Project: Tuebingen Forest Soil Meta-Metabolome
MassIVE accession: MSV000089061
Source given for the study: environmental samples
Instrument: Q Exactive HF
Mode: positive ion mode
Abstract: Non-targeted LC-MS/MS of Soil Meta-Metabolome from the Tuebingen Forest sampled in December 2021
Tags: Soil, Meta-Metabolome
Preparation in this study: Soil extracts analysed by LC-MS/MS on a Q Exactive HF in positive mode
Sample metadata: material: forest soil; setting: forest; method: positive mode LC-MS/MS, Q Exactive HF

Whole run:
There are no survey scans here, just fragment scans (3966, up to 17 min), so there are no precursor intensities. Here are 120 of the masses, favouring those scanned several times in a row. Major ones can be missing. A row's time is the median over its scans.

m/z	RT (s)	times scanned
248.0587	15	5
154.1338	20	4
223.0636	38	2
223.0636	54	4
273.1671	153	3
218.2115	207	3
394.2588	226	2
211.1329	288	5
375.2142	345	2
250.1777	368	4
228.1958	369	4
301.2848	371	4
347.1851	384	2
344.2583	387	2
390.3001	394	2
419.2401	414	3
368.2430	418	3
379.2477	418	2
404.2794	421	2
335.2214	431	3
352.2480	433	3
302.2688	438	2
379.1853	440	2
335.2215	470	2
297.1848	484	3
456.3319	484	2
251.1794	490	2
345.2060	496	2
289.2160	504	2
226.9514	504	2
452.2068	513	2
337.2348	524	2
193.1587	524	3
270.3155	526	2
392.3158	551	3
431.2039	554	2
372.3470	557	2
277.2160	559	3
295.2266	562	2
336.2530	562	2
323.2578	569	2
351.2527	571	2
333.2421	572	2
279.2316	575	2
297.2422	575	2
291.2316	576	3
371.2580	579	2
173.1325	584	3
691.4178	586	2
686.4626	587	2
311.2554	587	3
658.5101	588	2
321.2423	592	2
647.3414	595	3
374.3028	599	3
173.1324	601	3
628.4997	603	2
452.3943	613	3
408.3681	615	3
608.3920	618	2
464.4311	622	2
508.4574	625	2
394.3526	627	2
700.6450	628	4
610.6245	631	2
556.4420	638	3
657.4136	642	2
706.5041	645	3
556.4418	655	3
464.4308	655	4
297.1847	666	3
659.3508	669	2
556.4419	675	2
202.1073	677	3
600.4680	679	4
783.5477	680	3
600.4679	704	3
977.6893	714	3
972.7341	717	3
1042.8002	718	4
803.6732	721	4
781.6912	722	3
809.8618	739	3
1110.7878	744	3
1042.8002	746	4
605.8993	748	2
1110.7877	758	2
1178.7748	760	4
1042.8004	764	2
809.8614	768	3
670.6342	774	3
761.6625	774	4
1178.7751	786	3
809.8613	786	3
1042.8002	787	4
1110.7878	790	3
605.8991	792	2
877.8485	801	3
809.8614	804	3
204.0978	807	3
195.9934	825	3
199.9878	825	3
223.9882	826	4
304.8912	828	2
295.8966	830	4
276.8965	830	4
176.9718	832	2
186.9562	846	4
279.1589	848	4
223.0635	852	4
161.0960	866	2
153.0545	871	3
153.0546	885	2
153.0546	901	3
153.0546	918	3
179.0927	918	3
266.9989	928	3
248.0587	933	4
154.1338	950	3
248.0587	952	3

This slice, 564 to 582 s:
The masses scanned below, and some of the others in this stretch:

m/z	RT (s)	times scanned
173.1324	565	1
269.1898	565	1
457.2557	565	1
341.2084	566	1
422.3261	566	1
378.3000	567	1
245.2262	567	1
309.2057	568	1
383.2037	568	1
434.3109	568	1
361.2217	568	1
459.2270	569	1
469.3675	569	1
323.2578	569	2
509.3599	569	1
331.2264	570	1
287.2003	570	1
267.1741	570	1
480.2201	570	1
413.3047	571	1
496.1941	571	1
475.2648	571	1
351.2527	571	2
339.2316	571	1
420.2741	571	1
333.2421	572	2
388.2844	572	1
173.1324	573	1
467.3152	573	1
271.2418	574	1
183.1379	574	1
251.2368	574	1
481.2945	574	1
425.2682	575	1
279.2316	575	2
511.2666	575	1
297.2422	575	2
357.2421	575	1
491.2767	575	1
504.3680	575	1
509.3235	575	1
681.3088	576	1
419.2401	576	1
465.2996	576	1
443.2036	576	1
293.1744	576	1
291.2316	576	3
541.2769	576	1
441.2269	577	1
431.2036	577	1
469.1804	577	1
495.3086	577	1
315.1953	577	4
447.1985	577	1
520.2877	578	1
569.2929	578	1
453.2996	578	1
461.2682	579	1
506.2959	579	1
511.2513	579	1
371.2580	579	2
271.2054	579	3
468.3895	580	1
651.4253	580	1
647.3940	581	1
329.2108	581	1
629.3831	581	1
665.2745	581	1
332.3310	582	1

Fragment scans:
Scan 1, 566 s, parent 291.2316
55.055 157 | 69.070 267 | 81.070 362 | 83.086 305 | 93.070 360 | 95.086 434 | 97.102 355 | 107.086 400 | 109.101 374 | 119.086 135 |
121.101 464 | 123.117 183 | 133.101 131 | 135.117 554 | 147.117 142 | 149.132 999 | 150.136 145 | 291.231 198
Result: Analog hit: FA 18:3;O | [M+H-H2O]+ | delta +14.0157 | +CH2. That gives C19H31O2+. Likely change: one more CH2 (methylated form or homolog). The scaffold is a hypothesis.
Fragment ions:
  55.055 C4H7+
  69.070 C5H9+
  81.070 C6H9+
  83.086 C6H11+
  93.070 C7H9+
  95.086 C7H11+
  97.102 C7H13+
  107.086 C8H11+
  109.101 C8H13+
  119.086 C9H11+
  121.101 C9H13+
  123.117 C9H15+
  133.101 C10H13+
  135.117 C10H15+
  147.117 C11H15+
  149.132 C11H17+
  291.231 C19H31O2+ precursor

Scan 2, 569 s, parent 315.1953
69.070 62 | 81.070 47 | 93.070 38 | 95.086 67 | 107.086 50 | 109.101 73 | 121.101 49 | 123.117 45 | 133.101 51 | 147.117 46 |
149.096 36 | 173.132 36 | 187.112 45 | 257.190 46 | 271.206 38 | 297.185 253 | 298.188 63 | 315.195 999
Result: The ion is C20H27O3+.
Fragment ions:
  69.070 C5H9+
  81.070 C6H9+
  93.070 C7H9+
  95.086 C7H11+
  107.086 C8H11+
  109.101 C8H13+
  121.101 C9H13+
  123.117 C9H15+
  133.101 C10H13+
  147.117 C11H15+
  149.096 C10H13O+
  173.132 C13H17+
  187.112 C13H15O+
  257.190 C18H25O+
  271.206 C19H27O+
  297.185 C20H25O2+
  315.195 C20H27O3+ precursor

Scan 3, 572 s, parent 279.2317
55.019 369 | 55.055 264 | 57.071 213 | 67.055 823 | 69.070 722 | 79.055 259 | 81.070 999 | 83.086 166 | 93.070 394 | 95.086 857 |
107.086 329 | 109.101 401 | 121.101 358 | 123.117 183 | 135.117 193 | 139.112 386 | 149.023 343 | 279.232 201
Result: The ion is C18H31O2+. Likely class: Fatty Acyls.
Fragment ions:
  55.019 C3H3O+
  55.055 C4H7+
  57.071 C4H9+
  67.055 C5H7+
  69.070 C5H9+
  79.055 C6H7+
  81.070 C6H9+
  83.086 C6H11+
  93.070 C7H9+
  95.086 C7H11+
  107.086 C8H11+
  109.101 C8H13+
  121.101 C9H13+
  123.117 C9H15+
  135.117 C10H15+
  139.112 C9H15O+
  279.232 C18H31O2+ precursor

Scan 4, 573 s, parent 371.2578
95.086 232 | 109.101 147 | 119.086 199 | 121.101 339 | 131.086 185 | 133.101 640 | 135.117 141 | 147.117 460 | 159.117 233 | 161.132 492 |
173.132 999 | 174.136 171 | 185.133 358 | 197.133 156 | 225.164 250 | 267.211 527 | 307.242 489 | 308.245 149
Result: The ion is C24H35O3+.
Fragment ions:
  95.086 C7H11+
  109.101 C8H13+
  119.086 C9H11+
  121.101 C9H13+
  131.086 C10H11+
  133.101 C10H13+
  135.117 C10H15+
  147.117 C11H15+
  159.117 C12H15+
  161.132 C12H17+
  173.132 C13H17+
  185.133 C14H17+
  197.133 C15H17+
  225.164 C17H21+
  267.211 C20H27+
  307.242 C23H31+

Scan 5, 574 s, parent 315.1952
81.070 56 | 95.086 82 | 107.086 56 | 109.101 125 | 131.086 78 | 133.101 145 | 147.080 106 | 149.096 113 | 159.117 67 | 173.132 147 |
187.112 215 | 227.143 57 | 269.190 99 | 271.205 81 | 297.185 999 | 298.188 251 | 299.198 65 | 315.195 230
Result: The ion is C20H27O3+.
Fragment ions:
  81.070 C6H9+
  95.086 C7H11+
  107.086 C8H11+
  109.101 C8H13+
  131.086 C10H11+
  133.101 C10H13+
  147.080 C10H11O+
  149.096 C10H13O+
  159.117 C12H15+
  173.132 C13H17+
  187.112 C13H15O+
  227.143 C16H19O+
  269.190 C19H25O+
  297.185 C20H25O2+
  315.195 C20H27O3+ precursor

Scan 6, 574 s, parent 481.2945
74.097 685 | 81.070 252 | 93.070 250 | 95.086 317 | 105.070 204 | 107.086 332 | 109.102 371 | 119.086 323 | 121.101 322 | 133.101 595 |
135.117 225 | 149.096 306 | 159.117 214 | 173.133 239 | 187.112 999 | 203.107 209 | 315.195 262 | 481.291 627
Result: By mass alone: 173.133 C13H17+, 159.117 C12H15+, 149.096 C10H13O+, 135.117 C10H15+, 133.101 C10H13+, 121.101 C9H13+, 119.086 C9H11+, 109.102 C8H13+, 107.086 C8H11+, 105.070 C8H9+, 95.086 C7H11+, 93.070 C7H9+, 81.070 C6H9+, 74.097 C4H12N+.

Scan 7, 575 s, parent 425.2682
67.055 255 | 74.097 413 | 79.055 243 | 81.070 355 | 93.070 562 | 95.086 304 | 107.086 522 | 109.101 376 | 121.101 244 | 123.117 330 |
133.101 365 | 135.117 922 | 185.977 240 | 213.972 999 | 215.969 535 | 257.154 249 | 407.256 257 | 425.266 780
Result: By mass alone: 135.117 C10H15+, 133.101 C10H13+, 123.117 C9H15+, 121.101 C9H13+, 109.101 C8H13+, 107.086 C8H11+, 95.086 C7H11+, 93.070 C7H9+, 81.070 C6H9+, 79.055 C6H7+, 74.097 C4H12N+.

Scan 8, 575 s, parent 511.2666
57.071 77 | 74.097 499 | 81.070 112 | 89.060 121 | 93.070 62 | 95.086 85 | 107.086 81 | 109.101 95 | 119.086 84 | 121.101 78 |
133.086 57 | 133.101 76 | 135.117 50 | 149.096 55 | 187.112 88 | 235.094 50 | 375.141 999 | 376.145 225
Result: By mass alone: 149.096 C10H13O+, 135.117 C10H15+, 133.101 C10H13+, 133.086 C6H13O3+, 121.101 C9H13+, 119.086 C9H11+, 109.101 C8H13+, 107.086 C8H11+, 95.086 C7H11+, 93.070 C7H9+, 89.060 C4H9O2+, 81.070 C6H9+, 74.097 C4H12N+.

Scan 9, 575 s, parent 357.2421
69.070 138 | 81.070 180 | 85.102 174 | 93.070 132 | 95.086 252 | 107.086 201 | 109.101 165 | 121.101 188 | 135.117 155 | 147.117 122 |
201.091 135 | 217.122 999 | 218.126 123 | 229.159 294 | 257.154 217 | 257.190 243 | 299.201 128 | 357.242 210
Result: Best ion formula, uncertain: C23H33O3+.
Fragment ions:
  69.070 C5H9+
  81.070 C6H9+
  85.102 C6H13+
  93.070 C7H9+
  95.086 C7H11+
  107.086 C8H11+
  109.101 C8H13+
  121.101 C9H13+
  135.117 C10H15+
  147.117 C11H15+
  201.091 C13H13O2+
  217.122 C14H17O2+
  229.159 C16H21O+
  257.154 C17H21O2+
  257.190 C18H25O+
  299.201 C20H27O2+
  357.242 C23H33O3+ precursor

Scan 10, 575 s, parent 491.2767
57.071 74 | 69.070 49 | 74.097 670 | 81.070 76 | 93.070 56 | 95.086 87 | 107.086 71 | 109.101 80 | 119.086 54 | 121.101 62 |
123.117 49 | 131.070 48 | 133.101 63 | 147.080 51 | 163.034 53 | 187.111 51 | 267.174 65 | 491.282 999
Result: By mass alone: 133.101 C10H13+, 131.070 C6H11O3+, 123.117 C9H15+, 121.101 C9H13+, 119.086 C9H11+, 109.101 C8H13+, 107.086 C8H11+, 95.086 C7H11+, 93.070 C7H9+, 81.070 C6H9+, 74.097 C4H12N+, 69.070 C5H9+.

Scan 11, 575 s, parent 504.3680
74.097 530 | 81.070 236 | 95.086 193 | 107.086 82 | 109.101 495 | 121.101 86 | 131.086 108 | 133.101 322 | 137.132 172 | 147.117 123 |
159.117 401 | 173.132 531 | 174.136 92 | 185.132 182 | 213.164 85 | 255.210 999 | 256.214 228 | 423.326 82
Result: The ion is C30H50NO5+.
Fragment ions:
  81.070 C6H9+
  95.086 C7H11+
  107.086 C8H11+
  109.101 C8H13+
  121.101 C9H13+
  131.086 C10H11+
  133.101 C10H13+
  137.132 C10H17+
  147.117 C11H15+
  159.117 C12H15+
  173.132 C13H17+
  185.132 C14H17+
  213.164 C16H21+
  255.210 C19H27+
  423.326 C29H43O2+

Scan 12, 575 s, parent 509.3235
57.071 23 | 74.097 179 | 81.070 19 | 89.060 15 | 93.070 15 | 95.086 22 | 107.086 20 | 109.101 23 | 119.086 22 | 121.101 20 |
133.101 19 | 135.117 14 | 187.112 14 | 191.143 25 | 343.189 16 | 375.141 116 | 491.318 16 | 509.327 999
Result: The ion is C30H46NaO5+. Another ion of the same compound would help confirm this.

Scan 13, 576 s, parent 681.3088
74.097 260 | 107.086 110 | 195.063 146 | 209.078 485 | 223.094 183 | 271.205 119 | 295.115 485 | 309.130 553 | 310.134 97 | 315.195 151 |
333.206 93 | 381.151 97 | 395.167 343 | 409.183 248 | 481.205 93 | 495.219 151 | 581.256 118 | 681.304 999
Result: By mass alone: 107.086 C8H11+, 74.097 C4H12N+.

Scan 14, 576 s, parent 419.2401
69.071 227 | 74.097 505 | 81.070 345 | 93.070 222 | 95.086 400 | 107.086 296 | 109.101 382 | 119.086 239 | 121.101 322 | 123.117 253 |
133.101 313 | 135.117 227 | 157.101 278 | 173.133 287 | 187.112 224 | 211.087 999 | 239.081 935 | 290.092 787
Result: Best ion formula, uncertain: C22H36NaO6+. Another ion of the same compound would help confirm this.
Fragment ions:
  69.071 C5H9+
  81.070 C6H9+
  93.070 C7H9+
  95.086 C7H11+
  107.086 C8H11+
  109.101 C8H13+
  119.086 C9H11+
  121.101 C9H13+
  123.117 C9H15+
  133.101 C10H13+
  135.117 C10H15+
  157.101 C12H13+
  173.133 C13H17+
  187.112 C13H15O+

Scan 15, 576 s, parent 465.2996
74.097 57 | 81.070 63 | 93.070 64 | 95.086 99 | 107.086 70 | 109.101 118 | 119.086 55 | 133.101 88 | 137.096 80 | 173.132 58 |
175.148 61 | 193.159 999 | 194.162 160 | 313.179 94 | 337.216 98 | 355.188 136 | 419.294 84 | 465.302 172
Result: Best ion formula, uncertain: C30H41O4+. This scan alone may not settle the call.
Fragment ions:
  81.070 C6H9+
  93.070 C7H9+
  95.086 C7H11+
  107.086 C8H11+
  109.101 C8H13+
  119.086 C9H11+
  133.101 C10H13+
  137.096 C9H13O+
  173.132 C13H17+
  175.148 C13H19+
  193.159 C13H21O+
  313.179 C20H25O3+
  419.294 C29H39O2+
  465.302 C30H41O4+ precursor

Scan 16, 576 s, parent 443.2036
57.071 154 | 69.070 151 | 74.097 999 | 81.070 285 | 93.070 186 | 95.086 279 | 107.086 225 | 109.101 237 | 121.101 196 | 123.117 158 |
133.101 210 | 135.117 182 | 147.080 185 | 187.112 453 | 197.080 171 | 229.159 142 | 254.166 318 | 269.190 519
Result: By mass alone: 147.080 C10H11O+, 135.117 C10H15+, 133.101 C10H13+, 123.117 C9H15+, 121.101 C9H13+, 109.101 C8H13+, 107.086 C8H11+, 95.086 C7H11+, 93.070 C7H9+, 81.070 C6H9+, 74.097 C4H12N+.

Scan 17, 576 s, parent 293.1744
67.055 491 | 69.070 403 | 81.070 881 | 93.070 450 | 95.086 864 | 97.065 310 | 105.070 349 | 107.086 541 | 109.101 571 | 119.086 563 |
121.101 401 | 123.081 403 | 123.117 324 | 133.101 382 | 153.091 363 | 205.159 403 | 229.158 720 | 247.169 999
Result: The ion is C17H25O4+.
Fragment ions:
  67.055 C5H7+
  69.070 C5H9+
  81.070 C6H9+
  93.070 C7H9+
  95.086 C7H11+
  97.065 C6H9O+
  105.070 C8H9+
  107.086 C8H11+
  109.101 C8H13+
  119.086 C9H11+
  121.101 C9H13+
  123.081 C8H11O+
  123.117 C9H15+
  133.101 C10H13+
  153.091 C9H13O2+
  205.159 C14H21O+
  229.158 C16H21O+
  247.169 C16H23O2+

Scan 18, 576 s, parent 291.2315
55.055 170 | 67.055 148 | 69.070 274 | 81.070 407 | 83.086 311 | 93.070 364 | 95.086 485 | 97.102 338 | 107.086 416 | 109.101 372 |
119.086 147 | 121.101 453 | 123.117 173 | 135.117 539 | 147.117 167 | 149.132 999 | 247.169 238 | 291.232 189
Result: The ion is C19H31O2+.
Fragment ions:
  55.055 C4H7+
  67.055 C5H7+
  69.070 C5H9+
  81.070 C6H9+
  83.086 C6H11+
  93.070 C7H9+
  95.086 C7H11+
  97.102 C7H13+
  107.086 C8H11+
  109.101 C8H13+
  119.086 C9H11+
  121.101 C9H13+
  123.117 C9H15+
  135.117 C10H15+
  147.117 C11H15+
  149.132 C11H17+
  247.169 C16H23O2+
  291.232 C19H31O2+ precursor

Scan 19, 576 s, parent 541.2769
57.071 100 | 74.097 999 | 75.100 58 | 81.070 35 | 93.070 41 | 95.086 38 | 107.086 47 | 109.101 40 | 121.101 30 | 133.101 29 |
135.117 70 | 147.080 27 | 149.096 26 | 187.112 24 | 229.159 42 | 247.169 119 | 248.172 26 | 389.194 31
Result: By mass alone: 135.117 C10H15+, 74.097 C4H12N+.

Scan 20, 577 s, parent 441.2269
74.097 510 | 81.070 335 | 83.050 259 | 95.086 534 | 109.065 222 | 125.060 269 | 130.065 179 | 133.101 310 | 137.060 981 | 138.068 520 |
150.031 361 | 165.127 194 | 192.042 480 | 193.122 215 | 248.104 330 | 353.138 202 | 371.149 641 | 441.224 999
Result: By mass alone: 165.127 C11H17O+, 133.101 C10H13+, 130.065 C9H8N+, 125.060 C7H9O2+, 109.065 C7H9O+, 95.086 C7H11+, 83.050 C5H7O+, 81.070 C6H9+, 74.097 C4H12N+. Possible markers: 130.065 (indole methylene).

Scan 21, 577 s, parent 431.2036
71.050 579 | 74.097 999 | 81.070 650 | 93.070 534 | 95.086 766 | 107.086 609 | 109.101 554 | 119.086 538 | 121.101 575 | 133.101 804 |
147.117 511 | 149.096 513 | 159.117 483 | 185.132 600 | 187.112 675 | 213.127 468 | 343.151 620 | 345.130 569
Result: Best ion formula, uncertain: C22H32NaO7+. Another ion of the same compound would help confirm this.
Fragment ions:
  71.050 C4H7O+
  81.070 C6H9+
  93.070 C7H9+
  95.086 C7H11+
  107.086 C8H11+
  109.101 C8H13+
  119.086 C9H11+
  121.101 C9H13+
  133.101 C10H13+
  147.117 C11H15+
  149.096 C10H13O+
  159.117 C12H15+
  185.132 C14H17+
  187.112 C13H15O+
  213.127 C15H17O+
  343.151 C18H24NaO5+

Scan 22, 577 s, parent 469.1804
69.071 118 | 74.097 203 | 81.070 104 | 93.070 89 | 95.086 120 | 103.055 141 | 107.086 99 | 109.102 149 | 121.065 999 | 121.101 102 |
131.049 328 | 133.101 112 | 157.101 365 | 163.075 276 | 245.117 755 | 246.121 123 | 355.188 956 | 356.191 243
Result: By mass alone: 157.101 C12H13+, 133.101 C10H13+, 121.101 C9H13+, 121.065 C8H9O+, 109.102 C8H13+, 107.086 C8H11+, 103.055 C8H7+, 95.086 C7H11+, 93.070 C7H9+, 81.070 C6H9+.

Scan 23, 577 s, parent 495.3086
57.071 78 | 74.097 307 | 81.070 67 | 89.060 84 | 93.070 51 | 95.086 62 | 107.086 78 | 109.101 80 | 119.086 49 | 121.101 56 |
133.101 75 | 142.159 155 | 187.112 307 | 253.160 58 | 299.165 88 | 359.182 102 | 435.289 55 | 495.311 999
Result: Neutral losses: C2H4O2 to 435.289. By mass alone: 142.159 C9H20N+, 133.101 C10H13+, 121.101 C9H13+, 119.086 C9H11+, 109.101 C8H13+, 107.086 C8H11+, 95.086 C7H11+, 93.070 C7H9+, 89.060 C4H9O2+, 81.070 C6H9+, 74.097 C4H12N+. Possible markers: 89.060 (polyethylene glycol unit).

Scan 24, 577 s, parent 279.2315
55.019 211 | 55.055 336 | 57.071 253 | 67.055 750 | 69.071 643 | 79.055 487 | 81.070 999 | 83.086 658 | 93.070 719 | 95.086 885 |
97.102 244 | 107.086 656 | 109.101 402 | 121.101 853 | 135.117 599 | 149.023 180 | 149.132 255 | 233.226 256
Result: The ion is C18H31O2+. Likely class: Fatty Acyls.
Fragment ions:
  55.019 C3H3O+
  55.055 C4H7+
  57.071 C4H9+
  67.055 C5H7+
  69.071 C5H9+
  79.055 C6H7+
  81.070 C6H9+
  83.086 C6H11+
  93.070 C7H9+
  95.086 C7H11+
  97.102 C7H13+
  107.086 C8H11+
  109.101 C8H13+
  121.101 C9H13+
  135.117 C10H15+
  149.132 C11H17+
  233.226 C17H29+

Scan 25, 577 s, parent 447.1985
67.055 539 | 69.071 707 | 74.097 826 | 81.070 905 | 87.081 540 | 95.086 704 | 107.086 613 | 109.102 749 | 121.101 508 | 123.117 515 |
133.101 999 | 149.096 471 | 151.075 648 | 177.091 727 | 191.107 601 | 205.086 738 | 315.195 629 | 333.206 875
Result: Best ion formula, uncertain: C22H32NaO8+.
Fragment ions:
  67.055 C5H7+
  69.071 C5H9+
  81.070 C6H9+
  87.081 C5H11O+
  95.086 C7H11+
  107.086 C8H11+
  109.102 C8H13+
  121.101 C9H13+
  123.117 C9H15+
  133.101 C10H13+
  149.096 C10H13O+
  151.075 C9H11O2+
  177.091 C11H13O2+
  191.107 C12H15O2+
  205.086 C12H13O3+
  315.195 C20H27O3+
  333.206 C20H29O4+

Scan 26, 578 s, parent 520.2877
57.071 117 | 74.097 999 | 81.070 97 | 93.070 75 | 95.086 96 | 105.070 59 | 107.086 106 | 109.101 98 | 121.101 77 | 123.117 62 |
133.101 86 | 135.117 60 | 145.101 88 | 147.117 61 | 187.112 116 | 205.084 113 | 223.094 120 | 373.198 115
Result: Best ion formula, uncertain: C26H43NNaO8+. Another ion of the same compound would help confirm this.
Fragment ions:
  57.071 C4H9+
  74.097 C4H12N+
  81.070 C6H9+
  93.070 C7H9+
  95.086 C7H11+
  105.070 C8H9+
  107.086 C8H11+
  109.101 C8H13+
  121.101 C9H13+
  123.117 C9H15+
  133.101 C10H13+
  135.117 C10H15+
  145.101 C11H13+
  147.117 C11H15+
  187.112 C13H15O+
  205.084 C10H14NaO3+
  223.094 C10H16NaO4+
  373.198 C20H30NaO5+

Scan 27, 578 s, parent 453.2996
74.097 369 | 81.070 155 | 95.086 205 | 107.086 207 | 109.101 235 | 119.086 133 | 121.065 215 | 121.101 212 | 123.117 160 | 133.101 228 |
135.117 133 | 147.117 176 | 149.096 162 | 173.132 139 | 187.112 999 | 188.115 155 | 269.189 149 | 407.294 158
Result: C29H41O4+; most likely C29H40O4 as [M+H]+. No structure assigned.
Candidates for C29H40O4 [M+H]+, with the chance of each:
  CC1=C(O)C(O)C=C2C1=CC=C1C2(C)CCC2(C)C3CC(C)(C(=O)O)CCC3(C)CCC12C 0.33
  not listed 0.67
Fragment ions:
  81.070 C6H9+
  95.086 C7H11+
  107.086 C8H11+
  109.101 C8H13+
  119.086 C9H11+
  121.065 C8H9O+
  121.101 C9H13+
  123.117 C9H15+
  133.101 C10H13+
  135.117 C10H15+
  147.117 C11H15+
  149.096 C10H13O+
  173.132 C13H17+
  187.112 C13H15O+
  407.294 C28H39O2+

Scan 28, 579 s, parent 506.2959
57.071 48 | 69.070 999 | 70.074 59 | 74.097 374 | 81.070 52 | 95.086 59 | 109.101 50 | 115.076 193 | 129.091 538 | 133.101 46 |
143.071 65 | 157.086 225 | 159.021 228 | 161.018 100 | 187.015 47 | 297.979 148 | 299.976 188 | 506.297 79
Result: Best ion formula, uncertain: C24H44NO10+. The call may need more than this one scan.
Fragment ions:
  57.071 C4H9+
  69.070 C5H9+
  81.070 C6H9+
  95.086 C7H11+
  109.101 C8H13+
  115.076 C6H11O2+
  129.091 C7H13O2+
  133.101 C10H13+
  143.071 C7H11O3+
  157.086 C8H13O3+
  506.297 C24H44NO10+ precursor

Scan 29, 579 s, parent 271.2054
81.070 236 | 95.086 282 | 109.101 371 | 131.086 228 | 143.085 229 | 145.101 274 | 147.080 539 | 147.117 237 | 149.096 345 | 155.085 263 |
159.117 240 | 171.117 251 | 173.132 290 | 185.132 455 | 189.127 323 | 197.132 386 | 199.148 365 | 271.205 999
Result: The ion is C19H27O+.
Fragment ions:
  81.070 C6H9+
  95.086 C7H11+
  109.101 C8H13+
  131.086 C10H11+
  143.085 C11H11+
  145.101 C11H13+
  147.080 C10H11O+
  147.117 C11H15+
  149.096 C10H13O+
  155.085 C12H11+
  159.117 C12H15+
  171.117 C13H15+
  173.132 C13H17+
  185.132 C14H17+
  189.127 C13H17O+
  197.132 C15H17+
  199.148 C15H19+
  271.205 C19H27O+ precursor

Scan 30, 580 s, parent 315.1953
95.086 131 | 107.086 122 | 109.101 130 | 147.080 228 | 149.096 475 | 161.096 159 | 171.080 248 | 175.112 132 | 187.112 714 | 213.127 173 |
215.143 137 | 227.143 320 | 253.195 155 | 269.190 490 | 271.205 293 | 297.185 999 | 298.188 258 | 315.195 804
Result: C20H27O3+; most likely C20H26O3 as [M+H]+. No structure assigned.
Candidates for C20H26O3 [M+H]+, with the chance of each:
  CC(C)c1ccc2c(c1)C(=O)CC1C(C)(C(=O)O)CCCC21C 0.29
  CC(C)c1ccc2c(c1)C(=O)CC1C(C)(C)CCCC21C(=O)O 0.05
  CC(C)c1ccc2c(c1)CC(=O)C1C(C)(C(=O)O)CCCC21C 0.04
  CC(C)C1=CC2=CCC3C(C)(C(=O)O)CCCC3(C)C2=CC1=O (in silico) 0.03
  not listed 0.59
Fragment ions:
  95.086 C7H11+
  107.086 C8H11+
  109.101 C8H13+
  147.080 C10H11O+
  149.096 C10H13O+
  161.096 C11H13O+
  171.080 C12H11O+
  175.112 C12H15O+
  187.112 C13H15O+
  213.127 C15H17O+
  215.143 C15H19O+
  227.143 C16H19O+
  253.195 C19H25+
  269.190 C19H25O+
  297.185 C20H25O2+
  315.195 C20H27O3+ precursor

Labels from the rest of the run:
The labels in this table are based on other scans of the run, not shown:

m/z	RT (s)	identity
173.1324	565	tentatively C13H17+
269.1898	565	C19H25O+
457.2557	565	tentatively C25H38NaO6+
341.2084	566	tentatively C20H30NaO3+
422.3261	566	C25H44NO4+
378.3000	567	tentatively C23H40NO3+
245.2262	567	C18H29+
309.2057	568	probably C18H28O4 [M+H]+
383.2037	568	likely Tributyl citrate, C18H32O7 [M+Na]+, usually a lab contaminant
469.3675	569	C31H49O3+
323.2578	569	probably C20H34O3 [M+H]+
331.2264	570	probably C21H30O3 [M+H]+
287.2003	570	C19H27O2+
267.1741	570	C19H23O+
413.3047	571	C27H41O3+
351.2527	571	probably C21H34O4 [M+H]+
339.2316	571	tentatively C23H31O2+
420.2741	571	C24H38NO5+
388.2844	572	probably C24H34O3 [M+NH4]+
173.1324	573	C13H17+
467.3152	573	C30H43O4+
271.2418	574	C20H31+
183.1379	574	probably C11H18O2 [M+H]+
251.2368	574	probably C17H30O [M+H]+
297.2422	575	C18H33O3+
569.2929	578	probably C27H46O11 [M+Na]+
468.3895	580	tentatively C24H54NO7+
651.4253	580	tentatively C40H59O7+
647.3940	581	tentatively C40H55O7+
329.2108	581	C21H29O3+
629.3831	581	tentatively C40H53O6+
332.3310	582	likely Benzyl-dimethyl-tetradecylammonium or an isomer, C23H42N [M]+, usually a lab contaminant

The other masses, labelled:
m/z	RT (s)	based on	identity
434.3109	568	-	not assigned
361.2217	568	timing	probably [M+H]+ of the molecule that gives 383.2037 (likely Tributyl citrate), usually a lab contaminant
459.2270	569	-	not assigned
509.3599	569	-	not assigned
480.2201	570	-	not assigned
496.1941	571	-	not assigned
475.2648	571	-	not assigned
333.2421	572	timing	probably [M+H-H2O]+ of the molecule that gives 351.2527 (C21H34O4)
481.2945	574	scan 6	not assigned
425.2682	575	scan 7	not assigned
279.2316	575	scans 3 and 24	C18H31O2+
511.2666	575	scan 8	not assigned
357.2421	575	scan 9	tentatively C23H33O3+
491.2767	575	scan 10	not assigned
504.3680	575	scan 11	C30H50NO5+
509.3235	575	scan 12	probably C30H46NaO5+
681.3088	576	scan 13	not assigned
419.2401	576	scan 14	tentatively C22H36NaO6+
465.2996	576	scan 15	tentatively C30H41O4+
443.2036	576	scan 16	not assigned
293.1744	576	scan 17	C17H25O4+
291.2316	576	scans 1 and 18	C19H31O2+
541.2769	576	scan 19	not assigned
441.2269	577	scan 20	not assigned
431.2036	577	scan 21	tentatively C22H32NaO7+
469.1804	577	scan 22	not assigned
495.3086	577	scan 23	not assigned
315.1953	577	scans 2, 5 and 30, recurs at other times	probably C20H26O3 [M+H]+ (perhaps background, or a peak's tail)
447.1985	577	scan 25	tentatively C22H32NaO8+
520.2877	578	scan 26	tentatively C26H43NNaO8+
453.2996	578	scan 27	probably C29H40O4 [M+H]+
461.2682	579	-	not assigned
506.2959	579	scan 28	tentatively C24H44NO10+
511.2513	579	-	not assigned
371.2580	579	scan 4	C24H35O3+
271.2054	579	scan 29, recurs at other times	C19H27O+ (perhaps background, or a peak's tail)
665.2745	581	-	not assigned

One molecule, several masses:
- At 568 s, 2 masses probably come from one molecule, likely Tributyl citrate (C18H32O7), usually a lab contaminant: 383.2037 [M+Na]+ and 361.2217 [M+H]+.
- At 571 s, 2 masses probably come from one molecule, C21H34O4: 351.2527 [M+H]+ and 333.2421 [M+H-H2O]+.